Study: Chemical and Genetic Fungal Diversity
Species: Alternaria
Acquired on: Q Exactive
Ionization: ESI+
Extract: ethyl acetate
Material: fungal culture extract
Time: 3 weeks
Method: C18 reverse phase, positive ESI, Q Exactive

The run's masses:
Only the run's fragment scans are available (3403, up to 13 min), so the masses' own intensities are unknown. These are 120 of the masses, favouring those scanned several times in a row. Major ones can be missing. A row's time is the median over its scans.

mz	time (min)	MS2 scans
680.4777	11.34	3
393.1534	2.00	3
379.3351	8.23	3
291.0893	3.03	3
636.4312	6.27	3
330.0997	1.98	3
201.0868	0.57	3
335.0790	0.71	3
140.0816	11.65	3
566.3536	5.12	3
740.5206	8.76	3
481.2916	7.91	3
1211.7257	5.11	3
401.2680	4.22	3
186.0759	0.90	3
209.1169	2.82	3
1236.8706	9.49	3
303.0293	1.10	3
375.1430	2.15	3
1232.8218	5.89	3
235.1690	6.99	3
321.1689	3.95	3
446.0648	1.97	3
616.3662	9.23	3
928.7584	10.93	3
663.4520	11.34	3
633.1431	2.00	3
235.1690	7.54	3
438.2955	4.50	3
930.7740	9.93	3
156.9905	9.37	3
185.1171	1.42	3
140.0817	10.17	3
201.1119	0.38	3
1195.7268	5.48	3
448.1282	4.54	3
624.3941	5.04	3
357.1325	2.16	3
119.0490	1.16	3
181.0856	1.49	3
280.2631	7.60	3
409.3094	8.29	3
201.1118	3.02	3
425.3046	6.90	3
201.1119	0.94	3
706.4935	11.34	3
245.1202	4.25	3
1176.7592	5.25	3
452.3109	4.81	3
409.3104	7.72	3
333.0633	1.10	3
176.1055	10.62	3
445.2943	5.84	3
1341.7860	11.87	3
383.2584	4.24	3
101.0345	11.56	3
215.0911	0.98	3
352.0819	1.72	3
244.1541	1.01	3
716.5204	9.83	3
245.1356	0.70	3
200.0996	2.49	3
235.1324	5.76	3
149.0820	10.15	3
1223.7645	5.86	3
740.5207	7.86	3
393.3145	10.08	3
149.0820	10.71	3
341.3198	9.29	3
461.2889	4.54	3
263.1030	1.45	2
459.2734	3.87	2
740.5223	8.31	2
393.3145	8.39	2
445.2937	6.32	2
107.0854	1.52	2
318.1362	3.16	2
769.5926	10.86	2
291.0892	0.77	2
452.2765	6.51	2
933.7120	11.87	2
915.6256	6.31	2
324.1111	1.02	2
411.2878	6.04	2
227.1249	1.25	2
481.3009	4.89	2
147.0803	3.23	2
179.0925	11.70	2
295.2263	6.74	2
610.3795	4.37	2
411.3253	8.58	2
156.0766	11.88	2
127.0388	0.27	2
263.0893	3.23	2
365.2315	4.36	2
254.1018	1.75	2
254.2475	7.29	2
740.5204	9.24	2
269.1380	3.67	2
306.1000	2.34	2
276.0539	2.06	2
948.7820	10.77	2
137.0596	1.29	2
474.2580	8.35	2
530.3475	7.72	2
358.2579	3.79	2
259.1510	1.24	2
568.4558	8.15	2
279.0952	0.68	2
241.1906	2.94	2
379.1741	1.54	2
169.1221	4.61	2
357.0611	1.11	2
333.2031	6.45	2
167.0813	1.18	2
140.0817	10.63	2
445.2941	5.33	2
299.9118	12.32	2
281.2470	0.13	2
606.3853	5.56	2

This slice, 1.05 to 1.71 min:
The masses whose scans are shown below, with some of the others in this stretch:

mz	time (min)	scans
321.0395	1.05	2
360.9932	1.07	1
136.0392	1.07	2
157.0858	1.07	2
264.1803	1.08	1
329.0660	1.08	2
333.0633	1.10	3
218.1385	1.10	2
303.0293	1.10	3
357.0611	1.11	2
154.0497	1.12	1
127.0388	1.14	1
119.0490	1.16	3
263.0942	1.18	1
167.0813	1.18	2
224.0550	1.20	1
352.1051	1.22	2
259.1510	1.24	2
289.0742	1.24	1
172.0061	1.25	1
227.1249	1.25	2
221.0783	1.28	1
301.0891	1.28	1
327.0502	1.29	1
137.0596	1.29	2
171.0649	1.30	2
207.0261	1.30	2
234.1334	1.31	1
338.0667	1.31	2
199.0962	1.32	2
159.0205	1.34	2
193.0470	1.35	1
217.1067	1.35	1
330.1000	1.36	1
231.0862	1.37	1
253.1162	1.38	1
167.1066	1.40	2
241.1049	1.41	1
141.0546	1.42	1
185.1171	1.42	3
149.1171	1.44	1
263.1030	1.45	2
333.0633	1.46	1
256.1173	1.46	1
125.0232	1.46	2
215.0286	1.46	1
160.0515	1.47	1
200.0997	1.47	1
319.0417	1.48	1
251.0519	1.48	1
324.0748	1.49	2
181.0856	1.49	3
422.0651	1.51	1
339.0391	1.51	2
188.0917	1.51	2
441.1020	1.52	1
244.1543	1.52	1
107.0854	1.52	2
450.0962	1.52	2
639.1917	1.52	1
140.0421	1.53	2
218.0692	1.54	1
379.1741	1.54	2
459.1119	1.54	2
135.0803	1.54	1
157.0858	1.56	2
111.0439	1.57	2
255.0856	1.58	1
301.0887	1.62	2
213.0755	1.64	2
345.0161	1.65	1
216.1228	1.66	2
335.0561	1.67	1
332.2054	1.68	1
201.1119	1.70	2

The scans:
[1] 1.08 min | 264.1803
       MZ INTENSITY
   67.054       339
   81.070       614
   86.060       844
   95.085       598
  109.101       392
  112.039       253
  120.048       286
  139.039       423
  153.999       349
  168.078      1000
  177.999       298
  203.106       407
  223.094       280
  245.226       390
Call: The ion is C12H26NO5+. This ion alone may not settle the call.
Peak formulas, by exact mass:
- 168.078 C9H12O3+•
- 139.039 C7H7O3+
- 112.039 C5H6NO2+
- 109.101 C8H13+
- 95.085 C7H11+
- 86.060 C4H8NO+
- 81.070 C6H9+
- 67.054 C5H7+

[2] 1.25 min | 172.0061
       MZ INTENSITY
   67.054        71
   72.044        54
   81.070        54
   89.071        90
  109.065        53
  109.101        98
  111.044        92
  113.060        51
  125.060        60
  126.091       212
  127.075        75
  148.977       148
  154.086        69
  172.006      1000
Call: Not annotated.

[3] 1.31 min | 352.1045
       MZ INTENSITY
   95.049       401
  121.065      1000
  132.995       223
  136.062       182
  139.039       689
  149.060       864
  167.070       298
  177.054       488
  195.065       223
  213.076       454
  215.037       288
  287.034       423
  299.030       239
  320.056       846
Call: Reads as calcium adduct ion (CaC15H22NO6+).

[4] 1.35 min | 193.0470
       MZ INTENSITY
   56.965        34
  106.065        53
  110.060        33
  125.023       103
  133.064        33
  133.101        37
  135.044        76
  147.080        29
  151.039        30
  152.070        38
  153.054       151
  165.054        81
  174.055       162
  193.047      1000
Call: The ion is C8H10NaO4+. This ion alone may not settle the call.

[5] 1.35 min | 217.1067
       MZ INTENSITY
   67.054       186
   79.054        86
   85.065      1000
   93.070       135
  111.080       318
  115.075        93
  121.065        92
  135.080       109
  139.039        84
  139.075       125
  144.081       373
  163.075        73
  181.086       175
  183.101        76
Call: Likely formula C10H16O5 ([M+H]+, ion C10H17O5+).
Peak formulas, by exact mass:
- 181.086 C10H13O3+
- 163.075 C10H11O2+
- 139.075 C8H11O2+
- 139.039 C7H7O3+
- 135.080 C9H11O+
- 121.065 C8H9O+
- 115.075 C6H11O2+
- 111.080 C7H11O+
- 93.070 C7H9+
- 85.065 C5H9O+
- 79.054 C6H7+
- 67.054 C5H7+

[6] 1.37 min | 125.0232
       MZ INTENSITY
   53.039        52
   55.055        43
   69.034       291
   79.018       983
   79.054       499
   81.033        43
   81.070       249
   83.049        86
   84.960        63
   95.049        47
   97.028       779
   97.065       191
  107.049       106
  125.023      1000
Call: Likely formula C6H4O3 ([M+H]+, ion C6H5O3+).
Candidates for C6H4O3 [M+H]+, with the chance of each:
- 2,5-Furandicarboxaldehyde, O=Cc1ccc(C=O)o1: 0.03
- 6-oxopyran-3-carbaldehyde, O=Cc1ccc(=O)oc1: 0.03
- 2-(5-oxofuran-2-ylidene)acetaldehyde, O=CC=C1C=CC(=O)O1: 0.03
- 7,8-dioxabicyclo[4.2.0]octa-1,3,5-trien-2-ol, Oc1cccc2ooc12: 0.03
- not listed: 0.88
Peak formulas, by exact mass:
- 125.023 C6H5O3+ (precursor)
- 97.028 C5H5O2+
- 81.033 C5H5O+
- 79.018 C5H3O+
- 69.034 C4H5O+
- 53.039 C4H5+

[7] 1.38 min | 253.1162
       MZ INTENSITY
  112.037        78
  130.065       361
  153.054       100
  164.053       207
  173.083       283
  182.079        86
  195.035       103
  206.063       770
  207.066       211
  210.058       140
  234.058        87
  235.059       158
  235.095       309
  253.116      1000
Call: By mass alone: 153.054 C8H9O3+, 130.065 C9H8N+. Possible markers: 130.065 (indole methylene).

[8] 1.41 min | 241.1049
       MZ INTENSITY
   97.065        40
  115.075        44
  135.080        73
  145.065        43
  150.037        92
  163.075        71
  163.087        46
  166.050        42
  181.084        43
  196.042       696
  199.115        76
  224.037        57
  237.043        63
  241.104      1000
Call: By mass alone: 115.075 C6H11O2+, 97.065 C6H9O+.

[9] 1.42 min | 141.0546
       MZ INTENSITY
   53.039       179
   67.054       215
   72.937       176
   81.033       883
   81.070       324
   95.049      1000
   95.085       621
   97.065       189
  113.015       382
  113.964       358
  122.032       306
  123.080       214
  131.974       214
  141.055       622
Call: Likely formula C7H8O3 ([M+H]+, ion C7H9O3+).
Candidates for C7H8O3 [M+H]+, with the chance of each:
- 3-(furan-2-yl)propanoic acid, O=C(O)CCc1ccco1: 0.11
- not listed: 0.89
Peak formulas, by exact mass:
- 141.055 C7H9O3+ (precursor)
- 97.065 C6H9O+
- 95.049 C6H7O+
- 81.033 C5H5O+
- 67.054 C5H7+
- 53.039 C4H5+

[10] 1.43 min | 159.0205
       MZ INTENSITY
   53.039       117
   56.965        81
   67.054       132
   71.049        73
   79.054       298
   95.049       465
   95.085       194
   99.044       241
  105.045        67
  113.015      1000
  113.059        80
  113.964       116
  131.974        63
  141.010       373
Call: Likely formula C7H7ClO2 ([M+H]+, ion C7H8ClO2+).
Candidates for C7H7ClO2 [M+H]+, with the chance of each:
- O=C(O)C=CC=CC=CCl (in silico): 0.13
- not listed: 0.87
Peak formulas, by exact mass:
- 141.010 C7H6ClO+
- 113.015 C6H6Cl+
- 99.044 C5H7O2+
- 95.049 C6H7O+
- 79.054 C6H7+
- 71.049 C4H7O+
- 67.054 C5H7+
- 53.039 C4H5+

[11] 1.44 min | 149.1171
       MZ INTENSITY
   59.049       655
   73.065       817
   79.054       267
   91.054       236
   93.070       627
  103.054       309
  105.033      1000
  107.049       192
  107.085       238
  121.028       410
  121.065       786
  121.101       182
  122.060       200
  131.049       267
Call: Likely formula C7H16O3 ([M+H]+, ion C7H17O3+).

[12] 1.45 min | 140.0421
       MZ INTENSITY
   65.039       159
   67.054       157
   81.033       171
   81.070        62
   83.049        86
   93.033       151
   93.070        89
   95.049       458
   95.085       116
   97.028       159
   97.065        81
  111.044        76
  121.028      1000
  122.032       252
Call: Likely formula C7H6O3 ([M+H]+, ion C7H7O3+). The selected precursor is its M+1 isotope peak.

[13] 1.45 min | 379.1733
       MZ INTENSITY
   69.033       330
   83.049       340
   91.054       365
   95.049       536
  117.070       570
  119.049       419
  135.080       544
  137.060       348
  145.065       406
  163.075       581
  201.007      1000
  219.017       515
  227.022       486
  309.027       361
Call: The ion is C20H27O7+.
Peak formulas, by exact mass:
- 163.075 C10H11O2+
- 145.065 C10H9O+
- 137.060 C8H9O2+
- 135.080 C9H11O+
- 119.049 C8H7O+
- 117.070 C9H9+
- 95.049 C6H7O+
- 91.054 C7H7+
- 83.049 C5H7O+
- 69.033 C4H5O+

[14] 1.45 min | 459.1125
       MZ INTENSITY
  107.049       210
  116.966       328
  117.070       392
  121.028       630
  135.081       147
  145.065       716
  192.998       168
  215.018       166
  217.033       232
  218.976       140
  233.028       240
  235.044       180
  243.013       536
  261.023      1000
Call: Reads as calcium adduct ion (CaC14H26N3O10Na+).

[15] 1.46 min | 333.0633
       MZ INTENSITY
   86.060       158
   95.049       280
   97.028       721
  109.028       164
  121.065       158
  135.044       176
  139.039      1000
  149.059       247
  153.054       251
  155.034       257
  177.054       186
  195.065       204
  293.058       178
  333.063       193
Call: Reads as calcium adduct ion (CaC15H17O6+).

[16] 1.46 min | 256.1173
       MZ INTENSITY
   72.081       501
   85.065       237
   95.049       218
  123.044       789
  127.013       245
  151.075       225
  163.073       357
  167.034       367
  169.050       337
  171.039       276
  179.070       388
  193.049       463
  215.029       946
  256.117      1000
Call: Likely formula C12H17NO5 ([M+H]+, ion C12H18NO5+). This scan alone may not settle the call.
Peak formulas, by exact mass:
- 256.117 C12H18NO5+ (precursor)
- 193.049 C10H9O4+
- 179.070 C10H11O3+
- 169.050 C8H9O4+
- 167.034 C8H7O4+
- 151.075 C9H11O2+
- 123.044 C7H7O2+
- 95.049 C6H7O+
- 85.065 C5H9O+
- 72.081 C4H10N+

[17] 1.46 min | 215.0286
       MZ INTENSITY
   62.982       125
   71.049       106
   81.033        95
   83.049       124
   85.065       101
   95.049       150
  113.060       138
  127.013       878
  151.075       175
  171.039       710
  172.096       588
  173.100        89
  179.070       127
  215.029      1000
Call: Neutral losses: CO2 to 171.039.

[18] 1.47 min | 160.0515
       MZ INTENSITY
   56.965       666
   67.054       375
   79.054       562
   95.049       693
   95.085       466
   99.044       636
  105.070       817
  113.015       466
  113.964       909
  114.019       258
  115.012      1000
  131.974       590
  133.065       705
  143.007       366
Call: By mass alone: 95.085 C7H11+, 95.049 C6H7O+, 79.054 C6H7+, 67.054 C5H7+.

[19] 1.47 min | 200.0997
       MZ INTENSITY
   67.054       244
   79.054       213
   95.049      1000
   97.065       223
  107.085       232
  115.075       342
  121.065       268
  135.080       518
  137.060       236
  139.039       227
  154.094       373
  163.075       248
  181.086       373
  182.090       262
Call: Likely formula C10H14O4 ([M+H]+, ion C10H15O4+). The selected precursor is its M+1 isotope peak.

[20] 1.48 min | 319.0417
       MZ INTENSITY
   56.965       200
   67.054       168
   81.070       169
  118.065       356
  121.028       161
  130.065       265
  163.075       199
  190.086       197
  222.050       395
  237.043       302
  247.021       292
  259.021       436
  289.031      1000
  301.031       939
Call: Likely formula C13H12O8 ([M+Na]+, ion C13H12NaO8+).
Peak formulas, by exact mass:
- 301.031 C13H10NaO7+
- 289.031 C12H10NaO7+
- 259.021 C11H8NaO6+
- 247.021 C10H8NaO6+
- 163.075 C10H11O2+
- 121.028 C7H5O2+
- 81.070 C6H9+
- 67.054 C5H7+

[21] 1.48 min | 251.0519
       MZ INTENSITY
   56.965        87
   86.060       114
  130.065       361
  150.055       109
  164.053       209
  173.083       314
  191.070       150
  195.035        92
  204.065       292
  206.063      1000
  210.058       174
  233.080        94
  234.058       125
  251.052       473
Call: Best ion formula, uncertain: C10H12NaO6+. This ion alone may not settle the call. Some main peaks are unassigned, so the spectrum may be mixed.

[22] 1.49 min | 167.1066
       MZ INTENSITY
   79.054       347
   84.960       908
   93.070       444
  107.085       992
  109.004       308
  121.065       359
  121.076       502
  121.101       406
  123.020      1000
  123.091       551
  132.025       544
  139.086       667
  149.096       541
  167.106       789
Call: Best ion formula, uncertain: C10H15O2+.

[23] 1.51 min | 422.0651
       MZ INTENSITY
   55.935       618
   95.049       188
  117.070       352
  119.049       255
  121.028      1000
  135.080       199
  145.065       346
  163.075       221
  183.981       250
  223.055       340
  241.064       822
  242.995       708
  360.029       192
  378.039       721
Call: By mass alone: 135.080 C9H11O+, 117.070 C9H9+, 95.049 C6H7O+. Tentative formulas, best first: C17H16N3O8S+, score 0.23.

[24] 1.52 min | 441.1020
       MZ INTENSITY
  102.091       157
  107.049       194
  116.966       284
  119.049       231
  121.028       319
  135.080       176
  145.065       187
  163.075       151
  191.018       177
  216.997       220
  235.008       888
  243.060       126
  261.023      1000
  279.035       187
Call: Likely metal adduct ion.

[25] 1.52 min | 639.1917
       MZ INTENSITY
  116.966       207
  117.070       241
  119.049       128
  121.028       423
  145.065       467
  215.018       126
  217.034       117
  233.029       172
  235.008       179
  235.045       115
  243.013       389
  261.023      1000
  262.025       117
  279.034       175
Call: By mass alone: 117.070 C9H9+. Tentative formulas, best first: C30H31N4O12+, score 0.09.

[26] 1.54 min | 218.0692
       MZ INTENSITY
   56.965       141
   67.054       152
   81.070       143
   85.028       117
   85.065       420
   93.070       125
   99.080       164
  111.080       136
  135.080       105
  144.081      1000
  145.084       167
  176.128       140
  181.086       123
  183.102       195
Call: By mass alone: 144.081 C10H10N+, 111.080 C7H11O+, 99.080 C6H11O+, 85.065 C5H9O+, 85.028 C4H5O2+, 81.070 C6H9+, 67.054 C5H7+.

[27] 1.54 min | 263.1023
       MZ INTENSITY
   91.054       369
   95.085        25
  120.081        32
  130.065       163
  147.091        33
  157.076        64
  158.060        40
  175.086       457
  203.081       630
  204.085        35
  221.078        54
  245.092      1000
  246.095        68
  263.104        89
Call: Tentatively O=C(O)CC1NC(=O)C(Cc2ccccc2)NC1=O or a related isomer (C13H14N2O4, [M+H]+). Class: Carboxylic acids and derivatives.
Peak formulas, by exact mass:
- 263.104 C13H15N2O4+ (precursor)
- 245.092 C13H13N2O3+
- 203.081 C11H11N2O2+
- 175.086 C10H11N2O+
- 158.060 C10H8NO+
- 157.076 C10H9N2+
- 130.065 C9H8N+
- 91.054 C7H7+

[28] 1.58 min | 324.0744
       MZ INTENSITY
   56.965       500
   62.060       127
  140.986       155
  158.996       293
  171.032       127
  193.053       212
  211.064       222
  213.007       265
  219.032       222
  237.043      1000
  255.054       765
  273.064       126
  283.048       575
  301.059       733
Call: Likely metal adduct ion.

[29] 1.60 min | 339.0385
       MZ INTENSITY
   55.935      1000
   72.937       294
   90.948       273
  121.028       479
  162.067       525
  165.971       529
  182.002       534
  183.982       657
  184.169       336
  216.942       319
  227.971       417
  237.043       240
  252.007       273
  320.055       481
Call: Reads as iron adduct ion (FeC13H17NO6+).

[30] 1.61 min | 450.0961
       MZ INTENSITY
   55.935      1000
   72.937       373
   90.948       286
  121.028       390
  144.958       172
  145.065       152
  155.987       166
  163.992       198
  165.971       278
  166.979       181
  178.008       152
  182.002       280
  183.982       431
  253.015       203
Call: Unknown.

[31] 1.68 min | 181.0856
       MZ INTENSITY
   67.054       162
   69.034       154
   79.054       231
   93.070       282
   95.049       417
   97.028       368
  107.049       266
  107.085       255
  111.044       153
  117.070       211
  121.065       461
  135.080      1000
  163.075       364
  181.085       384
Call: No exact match. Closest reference: 4-tert-Butylcatechol, CC(C)(C)c1ccc(O)c(O)c1 ([M+H]+ 167.1067), shifted by +13.9793 (+O -H2). 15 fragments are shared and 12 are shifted. Formula C10H12O3, [M+H]+. Treat the relationship as a lead only.
Peak formulas, by exact mass:
- 181.085 C10H13O3+ (precursor)
- 163.075 C10H11O2+
- 135.080 C9H11O+
- 121.065 C8H9O+
- 111.044 C6H7O2+
- 107.085 C8H11+
- 107.049 C7H7O+
- 97.028 C5H5O2+
- 95.049 C6H7O+
- 93.070 C7H9+
- 79.054 C6H7+
- 69.034 C4H5O+
- 67.054 C5H7+

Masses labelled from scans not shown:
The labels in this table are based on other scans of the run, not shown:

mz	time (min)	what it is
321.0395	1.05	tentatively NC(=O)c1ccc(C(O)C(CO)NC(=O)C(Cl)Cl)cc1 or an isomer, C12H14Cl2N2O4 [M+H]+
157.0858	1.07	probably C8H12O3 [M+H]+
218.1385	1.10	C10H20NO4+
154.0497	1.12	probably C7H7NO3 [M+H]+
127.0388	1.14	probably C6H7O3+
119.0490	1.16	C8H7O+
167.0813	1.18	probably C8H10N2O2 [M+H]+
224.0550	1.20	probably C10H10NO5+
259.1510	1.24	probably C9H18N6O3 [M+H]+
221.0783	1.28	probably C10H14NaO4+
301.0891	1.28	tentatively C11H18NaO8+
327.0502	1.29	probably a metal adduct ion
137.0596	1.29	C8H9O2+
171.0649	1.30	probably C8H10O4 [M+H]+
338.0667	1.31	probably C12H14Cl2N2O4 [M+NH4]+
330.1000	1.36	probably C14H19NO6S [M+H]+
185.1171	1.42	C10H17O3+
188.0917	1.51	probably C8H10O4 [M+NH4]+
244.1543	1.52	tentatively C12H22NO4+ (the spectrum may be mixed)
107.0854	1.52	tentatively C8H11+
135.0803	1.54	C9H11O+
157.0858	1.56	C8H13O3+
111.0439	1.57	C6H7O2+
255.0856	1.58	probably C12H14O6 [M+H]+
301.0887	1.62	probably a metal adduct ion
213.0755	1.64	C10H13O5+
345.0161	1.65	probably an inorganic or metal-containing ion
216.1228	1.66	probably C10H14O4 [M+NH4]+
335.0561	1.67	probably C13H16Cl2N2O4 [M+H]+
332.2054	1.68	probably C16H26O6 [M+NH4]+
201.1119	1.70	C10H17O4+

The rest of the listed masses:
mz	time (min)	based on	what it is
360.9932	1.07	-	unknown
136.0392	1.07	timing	probably [M+H-H2O]+ of the molecule that gives 154.0497 (C7H7NO3)
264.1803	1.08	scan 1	probably C12H26NO5+
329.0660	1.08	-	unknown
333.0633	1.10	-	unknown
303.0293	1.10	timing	probably [M+H-H2O]+ of the molecule that gives 321.0395 (tentatively NC(=O)c1ccc(C(O)C(CO)NC(=O)C(Cl)Cl)cc1 or an isomer)
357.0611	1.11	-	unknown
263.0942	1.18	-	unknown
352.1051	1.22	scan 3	probably a calcium adduct ion
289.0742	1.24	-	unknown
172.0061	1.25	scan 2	unknown
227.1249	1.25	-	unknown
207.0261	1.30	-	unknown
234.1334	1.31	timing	probably [M+NH4]+ of the molecule that gives 217.1067 (C10H16O5)
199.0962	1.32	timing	probably [M+H-H2O]+ of the molecule that gives 217.1067 (C10H16O5)
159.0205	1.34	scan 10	probably C7H7ClO2 [M+H]+
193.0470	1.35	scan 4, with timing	probably [M+Na]+ of the molecule that gives 171.0649 (C8H10O4)
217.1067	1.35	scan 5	probably C10H16O5 [M+H]+
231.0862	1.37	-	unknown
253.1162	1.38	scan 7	unknown
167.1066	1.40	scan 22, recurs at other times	tentatively C10H15O2+ (perhaps background, or a peak's tail)
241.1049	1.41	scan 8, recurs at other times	unknown (perhaps background, or a peak's tail)
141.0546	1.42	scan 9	probably C7H8O3 [M+H]+
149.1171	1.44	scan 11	probably C7H16O3 [M+H]+
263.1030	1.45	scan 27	tentatively O=C(O)CC1NC(=O)C(Cc2ccccc2)NC1=O or an isomer, C13H14N2O4 [M+H]+
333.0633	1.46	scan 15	probably a calcium adduct ion
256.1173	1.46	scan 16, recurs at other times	probably C12H17NO5 [M+H]+ (perhaps background, or a peak's tail)
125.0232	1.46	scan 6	probably C6H4O3 [M+H]+
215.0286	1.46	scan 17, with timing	probably [M+2Na-H]+ of the molecule that gives 188.0917 (C8H10O4)
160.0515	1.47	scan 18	unknown
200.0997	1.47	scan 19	perhaps an isotope peak of C10H15O4+
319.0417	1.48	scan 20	probably C13H12O8 [M+Na]+
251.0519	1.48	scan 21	tentatively C10H12NaO6+ (the spectrum may be mixed)
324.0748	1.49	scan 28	probably a metal adduct ion
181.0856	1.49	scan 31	probably C10H12O3 [M+H]+
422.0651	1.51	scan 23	unknown
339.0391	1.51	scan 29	probably an iron adduct ion
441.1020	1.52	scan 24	probably a metal adduct ion
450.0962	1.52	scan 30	unknown
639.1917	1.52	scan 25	unknown
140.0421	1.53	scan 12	perhaps an isotope peak of C7H7O3+
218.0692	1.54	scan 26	unknown
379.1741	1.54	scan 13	C20H27O7+
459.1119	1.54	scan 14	probably a calcium adduct ion

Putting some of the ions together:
- At 1.05 min, 2 masses probably come from one molecule, tentatively NC(=O)c1ccc(C(O)C(CO)NC(=O)C(Cl)Cl)cc1 or an isomer (C12H14Cl2N2O4): 321.0395 [M+H]+ and 303.0293 [M+H-H2O]+.
- At 1.12 min, 2 masses probably come from one molecule, C7H7NO3: 154.0497 [M+H]+ and 136.0392 [M+H-H2O]+.
- At 1.30 min, 2 masses probably come from one molecule, C8H10O4: 171.0649 [M+H]+ and 193.0470 [M+Na]+.
- At 1.35 min, 3 masses probably come from one molecule, C10H16O5: 217.1067 [M+H]+, 234.1334 [M+NH4]+ and 199.0962 [M+H-H2O]+.
- At 1.51 min, 2 masses probably come from one molecule, C8H10O4: 188.0917 [M+NH4]+ and 215.0286 [M+2Na-H]+.